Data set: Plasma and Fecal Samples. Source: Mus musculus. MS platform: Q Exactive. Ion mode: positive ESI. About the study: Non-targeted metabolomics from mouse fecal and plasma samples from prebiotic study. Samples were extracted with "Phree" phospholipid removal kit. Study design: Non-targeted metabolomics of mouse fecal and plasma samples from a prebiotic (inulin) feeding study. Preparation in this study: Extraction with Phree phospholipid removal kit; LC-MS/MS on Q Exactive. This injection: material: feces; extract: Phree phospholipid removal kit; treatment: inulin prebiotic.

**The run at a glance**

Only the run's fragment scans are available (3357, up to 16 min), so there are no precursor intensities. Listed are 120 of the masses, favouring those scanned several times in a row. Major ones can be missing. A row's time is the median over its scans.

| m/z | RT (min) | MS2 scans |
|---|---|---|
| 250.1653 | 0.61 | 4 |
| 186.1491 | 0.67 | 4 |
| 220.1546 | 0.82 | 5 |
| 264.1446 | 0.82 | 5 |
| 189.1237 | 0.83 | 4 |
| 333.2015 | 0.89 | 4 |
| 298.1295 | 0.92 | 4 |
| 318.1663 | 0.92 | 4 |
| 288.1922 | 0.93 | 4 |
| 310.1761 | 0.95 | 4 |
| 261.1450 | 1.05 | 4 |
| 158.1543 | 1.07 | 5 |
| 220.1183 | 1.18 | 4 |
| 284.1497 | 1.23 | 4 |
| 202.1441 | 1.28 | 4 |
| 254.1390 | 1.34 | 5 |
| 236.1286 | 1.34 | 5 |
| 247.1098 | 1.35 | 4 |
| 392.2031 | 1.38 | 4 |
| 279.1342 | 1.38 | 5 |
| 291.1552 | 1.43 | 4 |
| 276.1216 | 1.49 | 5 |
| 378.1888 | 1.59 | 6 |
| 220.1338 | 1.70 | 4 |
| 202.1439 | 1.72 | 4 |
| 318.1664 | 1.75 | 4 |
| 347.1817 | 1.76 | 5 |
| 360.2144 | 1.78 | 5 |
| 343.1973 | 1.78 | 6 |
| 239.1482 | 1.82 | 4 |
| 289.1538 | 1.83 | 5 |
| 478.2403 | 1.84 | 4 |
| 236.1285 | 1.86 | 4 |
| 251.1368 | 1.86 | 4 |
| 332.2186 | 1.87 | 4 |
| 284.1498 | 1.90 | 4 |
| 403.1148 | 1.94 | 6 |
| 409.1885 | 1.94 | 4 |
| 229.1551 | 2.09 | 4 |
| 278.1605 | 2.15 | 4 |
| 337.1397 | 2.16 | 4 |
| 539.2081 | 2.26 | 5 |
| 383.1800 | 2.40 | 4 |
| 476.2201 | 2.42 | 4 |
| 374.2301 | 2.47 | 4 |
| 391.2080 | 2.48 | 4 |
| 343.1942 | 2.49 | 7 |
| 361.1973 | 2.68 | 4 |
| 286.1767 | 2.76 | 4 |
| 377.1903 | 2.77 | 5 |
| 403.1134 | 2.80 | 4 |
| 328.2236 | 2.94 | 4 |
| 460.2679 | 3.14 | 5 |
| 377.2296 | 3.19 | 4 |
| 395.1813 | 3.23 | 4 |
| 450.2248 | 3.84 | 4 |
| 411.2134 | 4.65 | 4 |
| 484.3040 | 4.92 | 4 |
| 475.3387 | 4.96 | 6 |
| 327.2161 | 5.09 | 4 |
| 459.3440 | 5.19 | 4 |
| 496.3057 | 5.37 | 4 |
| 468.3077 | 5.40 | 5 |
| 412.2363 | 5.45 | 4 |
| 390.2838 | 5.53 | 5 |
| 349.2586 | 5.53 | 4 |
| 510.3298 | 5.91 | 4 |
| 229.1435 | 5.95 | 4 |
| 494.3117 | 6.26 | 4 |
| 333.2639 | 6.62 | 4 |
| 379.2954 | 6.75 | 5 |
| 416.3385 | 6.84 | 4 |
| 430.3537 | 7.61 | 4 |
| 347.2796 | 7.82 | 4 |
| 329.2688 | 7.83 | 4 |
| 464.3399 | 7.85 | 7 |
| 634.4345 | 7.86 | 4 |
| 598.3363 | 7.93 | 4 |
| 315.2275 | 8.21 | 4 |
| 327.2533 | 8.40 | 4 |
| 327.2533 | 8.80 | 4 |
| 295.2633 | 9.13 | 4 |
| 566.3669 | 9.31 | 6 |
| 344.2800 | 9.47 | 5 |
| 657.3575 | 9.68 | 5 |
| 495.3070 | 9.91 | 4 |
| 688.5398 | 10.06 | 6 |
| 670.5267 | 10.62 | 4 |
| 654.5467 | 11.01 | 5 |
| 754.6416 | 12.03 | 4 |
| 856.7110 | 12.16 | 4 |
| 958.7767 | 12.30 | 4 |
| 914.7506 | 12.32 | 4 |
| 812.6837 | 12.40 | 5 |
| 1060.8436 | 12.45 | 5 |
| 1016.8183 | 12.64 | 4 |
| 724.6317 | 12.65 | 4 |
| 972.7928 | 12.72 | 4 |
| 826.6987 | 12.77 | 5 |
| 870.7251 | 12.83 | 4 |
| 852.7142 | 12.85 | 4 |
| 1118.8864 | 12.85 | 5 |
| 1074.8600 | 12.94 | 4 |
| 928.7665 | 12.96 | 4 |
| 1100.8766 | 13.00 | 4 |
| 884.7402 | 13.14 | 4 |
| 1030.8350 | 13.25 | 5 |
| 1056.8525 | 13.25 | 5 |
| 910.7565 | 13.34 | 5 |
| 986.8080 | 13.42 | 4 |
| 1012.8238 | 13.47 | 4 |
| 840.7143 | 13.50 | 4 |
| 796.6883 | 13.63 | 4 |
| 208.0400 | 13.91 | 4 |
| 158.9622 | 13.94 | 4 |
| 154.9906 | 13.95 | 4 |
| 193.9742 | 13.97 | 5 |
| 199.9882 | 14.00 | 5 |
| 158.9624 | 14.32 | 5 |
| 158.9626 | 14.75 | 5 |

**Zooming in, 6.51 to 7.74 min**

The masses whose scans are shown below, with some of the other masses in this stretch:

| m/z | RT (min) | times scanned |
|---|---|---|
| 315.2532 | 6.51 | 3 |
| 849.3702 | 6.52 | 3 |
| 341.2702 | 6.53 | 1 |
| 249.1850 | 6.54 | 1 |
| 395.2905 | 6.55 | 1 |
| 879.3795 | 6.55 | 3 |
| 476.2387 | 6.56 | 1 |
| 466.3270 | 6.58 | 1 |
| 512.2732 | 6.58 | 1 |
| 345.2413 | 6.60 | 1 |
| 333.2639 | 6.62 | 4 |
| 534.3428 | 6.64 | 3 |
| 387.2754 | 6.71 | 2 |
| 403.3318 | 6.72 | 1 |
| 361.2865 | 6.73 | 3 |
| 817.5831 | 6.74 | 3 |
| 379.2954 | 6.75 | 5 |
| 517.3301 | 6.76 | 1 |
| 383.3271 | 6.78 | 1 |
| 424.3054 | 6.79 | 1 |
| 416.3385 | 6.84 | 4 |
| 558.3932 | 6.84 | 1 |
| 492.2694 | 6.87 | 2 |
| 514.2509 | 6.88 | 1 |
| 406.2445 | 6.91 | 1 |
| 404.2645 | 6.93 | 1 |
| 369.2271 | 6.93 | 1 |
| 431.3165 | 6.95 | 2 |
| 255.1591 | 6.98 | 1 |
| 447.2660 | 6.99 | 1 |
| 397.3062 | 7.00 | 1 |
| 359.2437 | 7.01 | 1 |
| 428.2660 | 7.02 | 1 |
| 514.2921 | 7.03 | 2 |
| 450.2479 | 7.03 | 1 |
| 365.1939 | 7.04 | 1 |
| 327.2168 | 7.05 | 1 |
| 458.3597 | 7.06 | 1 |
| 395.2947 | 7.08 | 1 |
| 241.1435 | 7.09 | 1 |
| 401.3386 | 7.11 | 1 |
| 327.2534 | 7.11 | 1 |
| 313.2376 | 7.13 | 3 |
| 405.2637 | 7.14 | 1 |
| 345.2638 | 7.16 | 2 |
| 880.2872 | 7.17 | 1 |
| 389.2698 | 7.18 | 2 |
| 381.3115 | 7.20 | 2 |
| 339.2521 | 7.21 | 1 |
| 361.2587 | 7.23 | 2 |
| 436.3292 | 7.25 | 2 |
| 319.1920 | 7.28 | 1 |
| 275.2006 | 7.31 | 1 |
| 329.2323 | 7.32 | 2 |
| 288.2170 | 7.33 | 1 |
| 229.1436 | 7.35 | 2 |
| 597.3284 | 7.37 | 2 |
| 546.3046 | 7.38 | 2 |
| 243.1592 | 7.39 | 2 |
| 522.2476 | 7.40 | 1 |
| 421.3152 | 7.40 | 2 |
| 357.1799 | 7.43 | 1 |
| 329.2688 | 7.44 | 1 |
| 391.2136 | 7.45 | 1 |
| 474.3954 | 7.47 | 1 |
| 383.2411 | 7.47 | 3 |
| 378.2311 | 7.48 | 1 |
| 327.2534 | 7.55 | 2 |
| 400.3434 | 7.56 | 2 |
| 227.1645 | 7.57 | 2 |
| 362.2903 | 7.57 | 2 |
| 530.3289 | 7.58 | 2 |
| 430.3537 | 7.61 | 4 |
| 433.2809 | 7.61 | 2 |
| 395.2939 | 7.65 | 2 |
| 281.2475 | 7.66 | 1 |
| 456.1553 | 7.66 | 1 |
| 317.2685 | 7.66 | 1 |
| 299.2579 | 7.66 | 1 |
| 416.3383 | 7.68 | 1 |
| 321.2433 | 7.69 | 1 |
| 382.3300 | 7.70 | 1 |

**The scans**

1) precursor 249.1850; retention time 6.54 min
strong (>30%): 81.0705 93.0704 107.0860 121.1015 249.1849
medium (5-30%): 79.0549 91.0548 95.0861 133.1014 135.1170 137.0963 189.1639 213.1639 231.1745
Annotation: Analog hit: FA 18:3;O | [M+H-H2O]+ | delta -28.0313 | -C2H4. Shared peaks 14, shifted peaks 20. That gives C16H25O2+. Treat the relationship as a lead only.
Peak assignments:
  249.1849 precursor
  231.1745 C16H23O+ (loss of H2O)
  213.1639 C16H21+ (loss of 2 H2O)
  189.1639 C14H21+ (loss of C2H4O2)
  135.1170 C10H15+
  133.1014 C10H13+
  121.1015 C9H13+
  107.0860 C8H11+
  95.0861 C7H11+
  93.0704 C7H9+
  91.0548 C7H7+
  81.0705 C6H9+
  79.0549 C6H7+

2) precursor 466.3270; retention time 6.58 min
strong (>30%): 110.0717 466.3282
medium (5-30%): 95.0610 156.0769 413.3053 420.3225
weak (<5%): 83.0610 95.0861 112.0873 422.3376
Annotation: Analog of FA 18:1 amide of histidine; mass difference +46.0055, +CH2O2. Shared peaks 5, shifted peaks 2. That gives C25H43N3O5 ([M+H]+). The scaffold is a hypothesis.
Peak assignments:
  466.3282 precursor
  420.3225 C24H42N3O3+ (loss of CH2O2)
  156.0769 C6H10N3O2+
  110.0717 C5H8N3+
  95.0861 C7H11+
  95.0610 C5H7N2+
  83.0610 C4H7N2+

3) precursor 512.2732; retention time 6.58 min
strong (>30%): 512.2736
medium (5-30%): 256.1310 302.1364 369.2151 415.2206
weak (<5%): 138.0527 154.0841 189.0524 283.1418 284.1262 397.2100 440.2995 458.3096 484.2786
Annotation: Ion C26H39N3NaO6+, likely [M+Na]+ of C26H39N3O6; structure open.
Peak assignments:
  512.2736 precursor
  484.2786 C25H39N3NaO5+ (loss of CO)
  415.2206 C21H32N2NaO5+ (loss of C5H7NO)
  397.2100 C21H30N2NaO4+
  369.2151 C20H30N2NaO3+
  283.1418 C15H20N2NaO2+
  189.0524 C9H10NaO3+
  154.0841 C6H13NNaO2+
  138.0527 C5H9NNaO2+

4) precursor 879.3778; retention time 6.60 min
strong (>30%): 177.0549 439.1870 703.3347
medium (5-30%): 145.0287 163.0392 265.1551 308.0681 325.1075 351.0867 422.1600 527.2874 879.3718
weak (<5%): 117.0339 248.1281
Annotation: Ion C48H55N4O12+, likely [M+H]+ of C48H54N4O12; structure open.
Possible structures for C48H54N4O12 [M+H]+ (probability):
  14% COc1cc(C=CC(=O)NCCCCNC(=O)C=Cc2cc(OC)c3c(c2)C(C(=O)NCCCCNC(=O)C=Cc2ccc(O)c(OC)c2)C(c2ccc(O)c(OC)c2)O3)ccc1O (in silico)
  86% other
Peak assignments:
  703.3347 C38H47N4O9+
  439.1870 C24H27N2O6+
  422.1600 C24H24NO6+
  351.0867 C20H15O6+
  325.1075 C19H17O5+
  308.0681 C16H10N3O4+
  265.1551 C14H21N2O3+
  248.1281 C14H18NO3+
  177.0549 C10H9O3+
  163.0392 C9H7O3+
  145.0287 C9H5O2+
  117.0339 C8H5O+

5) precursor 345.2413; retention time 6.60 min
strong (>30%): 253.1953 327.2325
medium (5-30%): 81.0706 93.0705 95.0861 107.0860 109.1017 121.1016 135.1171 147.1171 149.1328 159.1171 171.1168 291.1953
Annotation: Ion formula C22H33O3+; adduct and structure open.
Peak assignments:
  327.2325 C22H31O2+ (loss of H2O)
  291.1953 C18H27O3+ (loss of C4H6)
  253.1953 C19H25+ (loss of C3H8O3)
  171.1168 C13H15+
  159.1171 C12H15+
  149.1328 C11H17+
  147.1171 C11H15+
  135.1171 C10H15+
  121.1016 C9H13+
  109.1017 C8H13+
  107.0860 C8H11+
  95.0861 C7H11+
  93.0705 C7H9+
  81.0706 C6H9+

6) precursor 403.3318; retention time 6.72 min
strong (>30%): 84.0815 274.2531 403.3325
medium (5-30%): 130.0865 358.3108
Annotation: Ion C25H43N2O2+; neutral C25H42N2O2, RDBE 6; structure open.
Peak assignments:
  403.3325 precursor
  358.3108 C24H40NO+ (loss of CH3NO)
  274.2531 C19H32N+
  130.0865 C6H12NO2+
  84.0815 C5H10N+

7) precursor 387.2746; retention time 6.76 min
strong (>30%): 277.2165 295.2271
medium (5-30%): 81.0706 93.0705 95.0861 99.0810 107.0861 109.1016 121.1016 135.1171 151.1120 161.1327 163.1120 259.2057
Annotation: Ion C21H39O6+, likely [M+H]+ of C21H38O6; structure open.
Peak assignments:
  295.2271 C18H31O3+ (loss of C3H8O3)
  277.2165 C18H29O2+
  259.2057 C18H27O+
  163.1120 C11H15O+
  161.1327 C12H17+
  151.1120 C10H15O+
  135.1171 C10H15+
  121.1016 C9H13+
  109.1016 C8H13+
  107.0861 C8H11+
  99.0810 C6H11O+
  95.0861 C7H11+
  93.0705 C7H9+
  81.0706 C6H9+

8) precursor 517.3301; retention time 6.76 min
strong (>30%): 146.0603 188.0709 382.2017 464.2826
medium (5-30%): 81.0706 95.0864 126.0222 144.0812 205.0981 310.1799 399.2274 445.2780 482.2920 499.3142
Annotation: Ion C29H45N2O6+, likely [M+H]+ of C29H44N2O6; structure open.
Peak assignments:
  482.2920 C29H40NO5+ (loss of H2O + NH3)
  464.2826 C29H38NO4+ (loss of 2 H2O + NH3)
  399.2274 C23H31N2O4+
  310.1799 C20H24NO2+
  205.0981 C11H13N2O2+
  188.0709 C11H10NO2+
  146.0603 C9H8NO+
  144.0812 C10H10N+
  95.0864 C7H11+
  81.0706 C6H9+

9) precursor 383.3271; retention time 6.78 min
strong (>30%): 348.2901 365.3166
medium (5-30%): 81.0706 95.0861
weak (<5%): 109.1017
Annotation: Ion C22H43N2O3+, likely [M+H]+ of C22H42N2O3; structure open.
Peak assignments:
  365.3166 C22H41N2O2+ (loss of H2O)
  348.2901 C22H38NO2+ (loss of H2O + NH3)
  109.1017 C8H13+
  95.0861 C7H11+
  81.0706 C6H9+

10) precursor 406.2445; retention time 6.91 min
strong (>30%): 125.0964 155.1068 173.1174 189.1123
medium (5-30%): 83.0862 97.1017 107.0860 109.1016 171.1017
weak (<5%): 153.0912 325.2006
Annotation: Ion C19H36NO8+, likely [M+NH4]+ of C19H32O8; structure open.
Possible structures for C19H32O8 [M+NH4]+ (probability):
  20% 9-(8-carboxyoctanoyloxymethoxy)-9-oxononanoic acid, O=C(O)CCCCCCCC(=O)OCOC(=O)CCCCCCCC(=O)O
  3% O=C(O)CCCCCCCC(=O)OC(CCCCCCCC(=O)O)C(=O)O (in silico)
  77% other
Peak assignments:
  325.2006 C18H29O5+
  189.1123 C9H17O4+
  173.1174 C9H17O3+
  171.1017 C9H15O3+
  155.1068 C9H15O2+
  153.0912 C9H13O2+
  125.0964 C8H13O+
  109.1016 C8H13+
  107.0860 C8H11+
  97.1017 C7H13+
  83.0862 C6H11+

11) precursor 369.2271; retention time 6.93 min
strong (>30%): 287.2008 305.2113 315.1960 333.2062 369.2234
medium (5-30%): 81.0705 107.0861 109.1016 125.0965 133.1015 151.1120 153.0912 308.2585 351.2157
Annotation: Ion C20H33O6+, likely [M+H]+ of C20H32O6; structure open.
Peak assignments:
  333.2062 C20H29O4+ (loss of 2 H2O)
  315.1960 C20H27O3+ (loss of 3 H2O)
  305.2113 C19H29O3+ (loss of CH2O2 + H2O)
  287.2008 C19H27O2+
  153.0912 C9H13O2+
  151.1120 C10H15O+
  133.1015 C10H13+
  125.0965 C8H13O+
  109.1016 C8H13+
  107.0861 C8H11+
  81.0705 C6H9+

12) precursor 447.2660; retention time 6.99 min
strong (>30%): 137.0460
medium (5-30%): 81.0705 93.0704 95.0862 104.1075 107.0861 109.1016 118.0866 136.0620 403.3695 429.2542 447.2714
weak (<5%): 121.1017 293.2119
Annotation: Low-mass fragments fit 118.0866 C5H12NO2+, 109.1016 C8H13+, 107.0861 C8H11+, 104.1075 C5H14NO+, 95.0862 C7H11+, 93.0704 C7H9+, 81.0705 C6H9+. No confident formula. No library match.

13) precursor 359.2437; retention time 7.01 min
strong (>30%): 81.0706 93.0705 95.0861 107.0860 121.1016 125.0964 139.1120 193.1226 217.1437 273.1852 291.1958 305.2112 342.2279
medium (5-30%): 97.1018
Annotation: Ion C19H35O6+, likely [M+H]+ of C19H34O6; structure open.
Peak assignments:
  305.2112 C19H29O3+ (loss of 3 H2O)
  291.1958 C18H27O3+
  273.1852 C18H25O2+
  217.1437 C11H21O4+
  193.1226 C12H17O2+
  139.1120 C9H15O+
  125.0964 C8H13O+
  121.1016 C9H13+
  107.0860 C8H11+
  97.1018 C7H13+
  95.0861 C7H11+
  93.0705 C7H9+
  81.0706 C6H9+

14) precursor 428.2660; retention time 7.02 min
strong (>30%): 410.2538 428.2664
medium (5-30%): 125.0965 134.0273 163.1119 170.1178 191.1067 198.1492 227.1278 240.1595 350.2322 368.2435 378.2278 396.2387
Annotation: Ion formula C22H38NO7+; adduct and structure open.
Peak assignments:
  428.2664 precursor
  410.2538 C22H36NO6+ (loss of H2O)
  396.2387 C21H34NO6+ (loss of CH4O)
  378.2278 C21H32NO5+
  368.2435 C20H34NO5+ (loss of C2H4O2)
  350.2322 C20H32NO4+ (loss of C2H6O3)
  240.1595 C13H22NO3+
  227.1278 C12H19O4+
  198.1492 C11H20NO2+
  191.1067 C12H15O2+
  170.1178 C9H16NO2+
  163.1119 C11H15O+
  125.0965 C8H13O+

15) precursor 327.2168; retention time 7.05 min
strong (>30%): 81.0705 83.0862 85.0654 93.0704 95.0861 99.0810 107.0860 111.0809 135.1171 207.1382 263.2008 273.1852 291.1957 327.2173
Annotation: Ion formula C18H31O5+; adduct and structure open.
Peak assignments:
  327.2173 precursor
  291.1957 C18H27O3+ (loss of 2 H2O)
  273.1852 C18H25O2+ (loss of 3 H2O)
  263.2008 C17H27O2+ (loss of CH2O2 + H2O)
  207.1382 C13H19O2+
  135.1171 C10H15+
  111.0809 C7H11O+
  107.0860 C8H11+
  99.0810 C6H11O+
  95.0861 C7H11+
  93.0704 C7H9+
  85.0654 C5H9O+
  83.0862 C6H11+
  81.0705 C6H9+

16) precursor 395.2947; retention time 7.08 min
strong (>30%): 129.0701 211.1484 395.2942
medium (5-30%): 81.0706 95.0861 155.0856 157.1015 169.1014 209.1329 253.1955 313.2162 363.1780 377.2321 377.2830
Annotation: Ion formula C27H39O2+; adduct and structure open. May be an in-source fragment.
Peak assignments:
  395.2942 precursor
  377.2830 C27H37O+ (loss of H2O)
  313.2162 C21H29O2+ (loss of C6H10)
  253.1955 C19H25+
  211.1484 C16H19+
  209.1329 C16H17+
  169.1014 C13H13+
  157.1015 C12H13+
  155.0856 C12H11+
  129.0701 C10H9+
  95.0861 C7H11+
  81.0706 C6H9+

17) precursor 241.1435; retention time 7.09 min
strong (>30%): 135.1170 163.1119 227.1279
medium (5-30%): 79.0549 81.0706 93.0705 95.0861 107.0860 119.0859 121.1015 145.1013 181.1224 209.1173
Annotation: Ion C13H21O4+, likely [M+H]+ of C13H20O4; structure open.
Peak assignments:
  227.1279 C12H19O4+ (loss of CH2)
  209.1173 C12H17O3+ (loss of CH4O)
  181.1224 C11H17O2+ (loss of C2H4O2)
  163.1119 C11H15O+ (loss of C2H6O3)
  145.1013 C11H13+
  135.1170 C10H15+
  121.1015 C9H13+
  119.0859 C9H11+
  107.0860 C8H11+
  95.0861 C7H11+
  93.0705 C7H9+
  81.0706 C6H9+
  79.0549 C6H7+

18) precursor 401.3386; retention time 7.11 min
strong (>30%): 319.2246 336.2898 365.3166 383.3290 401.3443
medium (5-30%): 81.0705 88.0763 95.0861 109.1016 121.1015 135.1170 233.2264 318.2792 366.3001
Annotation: Ion formula C22H45N2O4+; adduct and structure open.
Peak assignments:
  383.3290 C22H43N2O3+ (loss of H2O)
  366.3001 C22H40NO3+ (loss of H2O + NH3)
  365.3166 C22H41N2O2+ (loss of 2 H2O)
  336.2898 C21H38NO2+
  318.2792 C21H36NO+
  135.1170 C10H15+
  121.1015 C9H13+
  109.1016 C8H13+
  95.0861 C7H11+
  88.0763 C4H10NO+
  81.0705 C6H9+

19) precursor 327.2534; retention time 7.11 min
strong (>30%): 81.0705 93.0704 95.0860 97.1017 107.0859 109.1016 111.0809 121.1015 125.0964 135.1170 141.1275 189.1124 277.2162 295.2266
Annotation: Ion C19H35O4+, likely [M+H]+ of C19H34O4; structure open.
Peak assignments:
  295.2266 C18H31O3+ (loss of CH4O)
  277.2162 C18H29O2+
  189.1124 C9H17O4+
  141.1275 C9H17O+
  135.1170 C10H15+
  125.0964 C8H13O+
  121.1015 C9H13+
  111.0809 C7H11O+
  109.1016 C8H13+
  107.0859 C8H11+
  97.1017 C7H13+
  95.0860 C7H11+
  93.0704 C7H9+
  81.0705 C6H9+

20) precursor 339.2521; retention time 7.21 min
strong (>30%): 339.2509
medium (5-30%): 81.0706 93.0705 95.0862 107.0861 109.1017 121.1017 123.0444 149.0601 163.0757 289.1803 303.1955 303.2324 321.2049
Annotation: Losses from the precursor: 2 H2O to 303.2324. Low-mass fragments fit 123.0444 C7H7O2+, 121.1017 C9H13+, 109.1017 C8H13+, 107.0861 C8H11+, 95.0862 C7H11+, 93.0705 C7H9+, 81.0706 C6H9+. No confident formula. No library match.

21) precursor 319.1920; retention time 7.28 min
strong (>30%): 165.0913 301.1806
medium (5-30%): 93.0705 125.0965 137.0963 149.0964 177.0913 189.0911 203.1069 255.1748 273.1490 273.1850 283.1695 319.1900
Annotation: Ion C19H27O4+, likely [M+H]+ of C19H26O4; structure open.
Possible structures for C19H26O4 [M+H]+ (probability):
  12% Cc1c(C)c2c(c(C)c1O)C=CC(C)(CCCC(C)C(=O)O)O2 (in silico)
  88% other
Peak assignments:
  319.1900 precursor
  301.1806 C19H25O3+ (loss of H2O)
  283.1695 C19H23O2+ (loss of 2 H2O)
  273.1850 C18H25O2+ (loss of CH2O2)
  273.1490 C17H21O3+ (loss of C2H6O)
  255.1748 C18H23O+ (loss of CH2O2 + H2O)
  203.1069 C13H15O2+
  189.0911 C12H13O2+
  177.0913 C11H13O2+
  165.0913 C10H13O2+
  149.0964 C10H13O+
  137.0963 C9H13O+
  125.0965 C8H13O+
  93.0705 C7H9+

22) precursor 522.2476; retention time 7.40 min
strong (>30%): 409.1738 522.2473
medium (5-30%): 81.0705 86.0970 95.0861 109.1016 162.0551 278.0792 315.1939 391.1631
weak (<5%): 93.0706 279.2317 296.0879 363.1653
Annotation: Low-mass fragments fit 109.1016 C8H13+, 95.0861 C7H11+, 93.0706 C7H9+, 86.0970 C5H12N+, 81.0705 C6H9+. No confident formula. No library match.

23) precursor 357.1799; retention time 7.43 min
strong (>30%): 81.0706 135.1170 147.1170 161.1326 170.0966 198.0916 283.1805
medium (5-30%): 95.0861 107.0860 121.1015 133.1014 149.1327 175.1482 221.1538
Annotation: Losses from the precursor: C2H2O3 to 283.1805. Low-mass fragments fit 170.0966 C12H12N+, 161.1326 C12H17+, 149.1327 C11H17+, 147.1170 C11H15+, 135.1170 C10H15+, 133.1014 C10H13+, 121.1015 C9H13+, 107.0860 C8H11+, 95.0861 C7H11+, 81.0706 C6H9+. Formula candidates: C20H25N2O4+ 0.17. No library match.

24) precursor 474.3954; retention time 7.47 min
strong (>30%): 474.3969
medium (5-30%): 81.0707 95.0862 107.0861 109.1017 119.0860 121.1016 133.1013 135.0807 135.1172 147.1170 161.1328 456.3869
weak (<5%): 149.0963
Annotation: Ion formula C30H52NO3+; adduct and structure open.
Peak assignments:
  474.3969 precursor
  456.3869 C30H50NO2+ (loss of H2O)
  161.1328 C12H17+
  149.0963 C10H13O+
  147.1170 C11H15+
  135.1172 C10H15+
  135.0807 C9H11O+
  133.1013 C10H13+
  121.1016 C9H13+
  119.0860 C9H11+
  109.1017 C8H13+
  107.0861 C8H11+
  95.0862 C7H11+
  81.0707 C6H9+

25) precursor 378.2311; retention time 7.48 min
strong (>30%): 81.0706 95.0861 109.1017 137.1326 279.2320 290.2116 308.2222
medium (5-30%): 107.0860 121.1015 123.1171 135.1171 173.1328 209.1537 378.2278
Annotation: Best ion formula, uncertain: C18H36NO5S+.
Peak assignments:
  378.2278 precursor
  308.2222 C18H30NO3+
  290.2116 C18H28NO2+
  279.2320 C18H31O2+
  209.1537 C13H21O2+
  173.1328 C13H17+
  137.1326 C10H17+
  135.1171 C10H15+
  123.1171 C9H15+
  121.1015 C9H13+
  109.1017 C8H13+
  107.0860 C8H11+
  95.0861 C7H11+
  81.0706 C6H9+

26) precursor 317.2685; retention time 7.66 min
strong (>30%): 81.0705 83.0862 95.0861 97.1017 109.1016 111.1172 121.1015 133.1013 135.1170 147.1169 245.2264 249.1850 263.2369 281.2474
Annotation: Ion formula C18H37O4+; adduct and structure open. This ion alone may not settle the call.
Peak assignments:
  281.2474 C18H33O2+ (loss of 2 H2O)
  263.2369 C18H31O+ (loss of 3 H2O)
  245.2264 C18H29+
  147.1169 C11H15+
  135.1170 C10H15+
  133.1013 C10H13+
  121.1015 C9H13+
  111.1172 C8H15+
  109.1016 C8H13+
  97.1017 C7H13+
  95.0861 C7H11+
  83.0862 C6H11+
  81.0705 C6H9+

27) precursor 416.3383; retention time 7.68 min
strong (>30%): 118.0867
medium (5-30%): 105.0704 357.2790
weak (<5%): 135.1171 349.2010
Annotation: Formula candidates: C23H46NO5+ 0.56. Assuming C23H46NO5+: peaks explained: 135.1171 C10H15+, 118.0867 C5H12NO2+, 105.0704 C8H9+. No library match.

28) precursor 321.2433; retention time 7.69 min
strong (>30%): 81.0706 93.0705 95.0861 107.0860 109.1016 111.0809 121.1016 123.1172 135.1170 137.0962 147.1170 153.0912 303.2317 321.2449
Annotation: Ion formula C20H33O3+; adduct and structure open.
Peak assignments:
  321.2449 precursor
  303.2317 C20H31O2+ (loss of H2O)
  153.0912 C9H13O2+
  147.1170 C11H15+
  137.0962 C9H13O+
  135.1170 C10H15+
  123.1172 C9H15+
  121.1016 C9H13+
  111.0809 C7H11O+
  109.1016 C8H13+
  107.0860 C8H11+
  95.0861 C7H11+
  93.0705 C7H9+
  81.0706 C6H9+

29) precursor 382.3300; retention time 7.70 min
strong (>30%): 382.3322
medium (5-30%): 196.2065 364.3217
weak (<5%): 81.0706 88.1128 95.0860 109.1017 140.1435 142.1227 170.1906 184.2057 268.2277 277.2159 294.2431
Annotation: Formula C23H43NO3 ([M+H]+), rings plus double bonds: 3. No structure assigned.
Peak assignments:
  382.3322 precursor
  364.3217 C23H42NO2+ (loss of H2O)
  294.2431 C18H32NO2+ (loss of C5H12O)
  268.2277 C16H30NO2+
  196.2065 C13H26N+
  184.2057 C12H26N+
  170.1906 C11H24N+
  142.1227 C8H16NO+
  140.1435 C9H18N+
  109.1017 C8H13+
  95.0860 C7H11+
  88.1128 C5H14N+
  81.0706 C6H9+

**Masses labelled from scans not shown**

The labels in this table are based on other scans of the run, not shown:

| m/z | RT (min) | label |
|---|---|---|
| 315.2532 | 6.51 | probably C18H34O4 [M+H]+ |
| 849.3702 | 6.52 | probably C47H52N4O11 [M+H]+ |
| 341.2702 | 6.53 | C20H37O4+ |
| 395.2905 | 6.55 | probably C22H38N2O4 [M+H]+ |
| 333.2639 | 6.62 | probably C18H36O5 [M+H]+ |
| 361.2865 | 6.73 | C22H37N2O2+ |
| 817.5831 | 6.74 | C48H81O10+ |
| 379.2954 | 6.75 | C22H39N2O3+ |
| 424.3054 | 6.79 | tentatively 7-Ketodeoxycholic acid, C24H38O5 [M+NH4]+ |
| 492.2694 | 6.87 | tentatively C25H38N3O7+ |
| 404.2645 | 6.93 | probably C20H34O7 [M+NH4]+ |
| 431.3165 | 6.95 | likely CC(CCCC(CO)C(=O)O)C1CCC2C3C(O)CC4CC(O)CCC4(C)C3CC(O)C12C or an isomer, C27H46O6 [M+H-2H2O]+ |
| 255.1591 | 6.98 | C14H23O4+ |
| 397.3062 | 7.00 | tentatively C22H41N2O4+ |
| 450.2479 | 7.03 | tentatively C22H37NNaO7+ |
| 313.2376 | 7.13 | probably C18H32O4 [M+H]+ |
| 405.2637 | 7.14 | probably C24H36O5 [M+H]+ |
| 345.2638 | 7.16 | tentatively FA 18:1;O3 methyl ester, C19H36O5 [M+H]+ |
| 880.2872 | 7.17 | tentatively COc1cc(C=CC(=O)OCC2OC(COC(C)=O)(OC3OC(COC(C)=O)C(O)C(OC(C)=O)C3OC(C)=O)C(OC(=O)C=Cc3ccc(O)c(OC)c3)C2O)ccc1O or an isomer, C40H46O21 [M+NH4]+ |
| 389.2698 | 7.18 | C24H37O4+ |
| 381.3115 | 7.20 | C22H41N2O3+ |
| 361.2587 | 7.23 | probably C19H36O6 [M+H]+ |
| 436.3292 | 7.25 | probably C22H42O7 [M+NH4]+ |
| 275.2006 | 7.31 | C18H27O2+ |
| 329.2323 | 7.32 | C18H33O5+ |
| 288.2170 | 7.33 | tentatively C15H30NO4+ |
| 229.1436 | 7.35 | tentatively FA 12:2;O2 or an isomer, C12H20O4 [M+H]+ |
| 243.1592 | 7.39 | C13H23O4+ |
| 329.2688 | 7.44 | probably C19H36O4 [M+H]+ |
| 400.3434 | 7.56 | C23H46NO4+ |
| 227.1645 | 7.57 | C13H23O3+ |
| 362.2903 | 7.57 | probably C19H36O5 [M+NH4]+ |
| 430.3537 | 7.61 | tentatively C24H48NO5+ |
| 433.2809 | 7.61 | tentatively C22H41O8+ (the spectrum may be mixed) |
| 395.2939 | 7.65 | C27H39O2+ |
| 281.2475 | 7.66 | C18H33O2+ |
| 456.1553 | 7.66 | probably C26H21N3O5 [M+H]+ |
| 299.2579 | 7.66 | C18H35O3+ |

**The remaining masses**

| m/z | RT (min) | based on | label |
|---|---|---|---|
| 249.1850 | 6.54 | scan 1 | C16H25O2+ |
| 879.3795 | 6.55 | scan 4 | probably C48H54N4O12 [M+H]+ |
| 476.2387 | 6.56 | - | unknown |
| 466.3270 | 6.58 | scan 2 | probably C25H43N3O5 [M+H]+ |
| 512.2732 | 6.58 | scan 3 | probably C26H39N3O6 [M+Na]+ |
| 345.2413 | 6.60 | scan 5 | C22H33O3+ |
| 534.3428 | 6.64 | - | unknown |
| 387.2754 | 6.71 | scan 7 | probably C21H38O6 [M+H]+ |
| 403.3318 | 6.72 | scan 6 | C25H43N2O2+ |
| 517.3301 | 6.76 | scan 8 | probably C29H44N2O6 [M+H]+ |
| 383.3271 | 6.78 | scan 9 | probably C22H42N2O3 [M+H]+ |
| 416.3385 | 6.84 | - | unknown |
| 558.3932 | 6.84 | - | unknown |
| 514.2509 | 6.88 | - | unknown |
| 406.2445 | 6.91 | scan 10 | probably C19H32O8 [M+NH4]+ |
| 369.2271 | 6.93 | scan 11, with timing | probably [M+H-H2O]+ of the molecule that gives 404.2645 (C20H34O7) |
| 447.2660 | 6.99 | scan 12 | unknown |
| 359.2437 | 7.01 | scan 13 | probably C19H34O6 [M+H]+ |
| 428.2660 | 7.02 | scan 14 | C22H38NO7+ |
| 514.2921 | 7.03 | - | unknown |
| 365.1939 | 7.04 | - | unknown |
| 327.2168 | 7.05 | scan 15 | C18H31O5+ |
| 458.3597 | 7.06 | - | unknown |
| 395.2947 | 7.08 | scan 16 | C27H39O2+ |
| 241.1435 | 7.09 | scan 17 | probably C13H20O4 [M+H]+ |
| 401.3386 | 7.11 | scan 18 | C22H45N2O4+ |
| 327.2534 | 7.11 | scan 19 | probably C19H34O4 [M+H]+ |
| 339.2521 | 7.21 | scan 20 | unknown |
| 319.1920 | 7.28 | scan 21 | probably C19H26O4 [M+H]+ |
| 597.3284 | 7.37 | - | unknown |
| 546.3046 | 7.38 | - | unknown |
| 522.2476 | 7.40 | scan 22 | unknown |
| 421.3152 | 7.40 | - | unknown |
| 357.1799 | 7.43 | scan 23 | unknown |
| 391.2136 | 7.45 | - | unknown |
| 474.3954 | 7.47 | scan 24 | C30H52NO3+ |
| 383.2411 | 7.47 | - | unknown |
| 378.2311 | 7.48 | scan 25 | tentatively C18H36NO5S+ |
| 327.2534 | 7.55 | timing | probably [M+H-H2O]+ of the molecule that gives 362.2903 (C19H36O5) |
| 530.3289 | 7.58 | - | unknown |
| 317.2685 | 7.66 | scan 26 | probably C18H37O4+ |
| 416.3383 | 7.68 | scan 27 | unknown |
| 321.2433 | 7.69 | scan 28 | C20H33O3+ |
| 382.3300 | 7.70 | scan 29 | probably C23H43NO3 [M+H]+ |

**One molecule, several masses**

- At 6.93 min, 2 masses probably come from one molecule, C20H34O7: 404.2645 [M+NH4]+ and 369.2271 [M+H-H2O]+.
- At 7.57 min, 2 masses probably come from one molecule, C19H36O5: 362.2903 [M+NH4]+ and 327.2534 [M+H-H2O]+.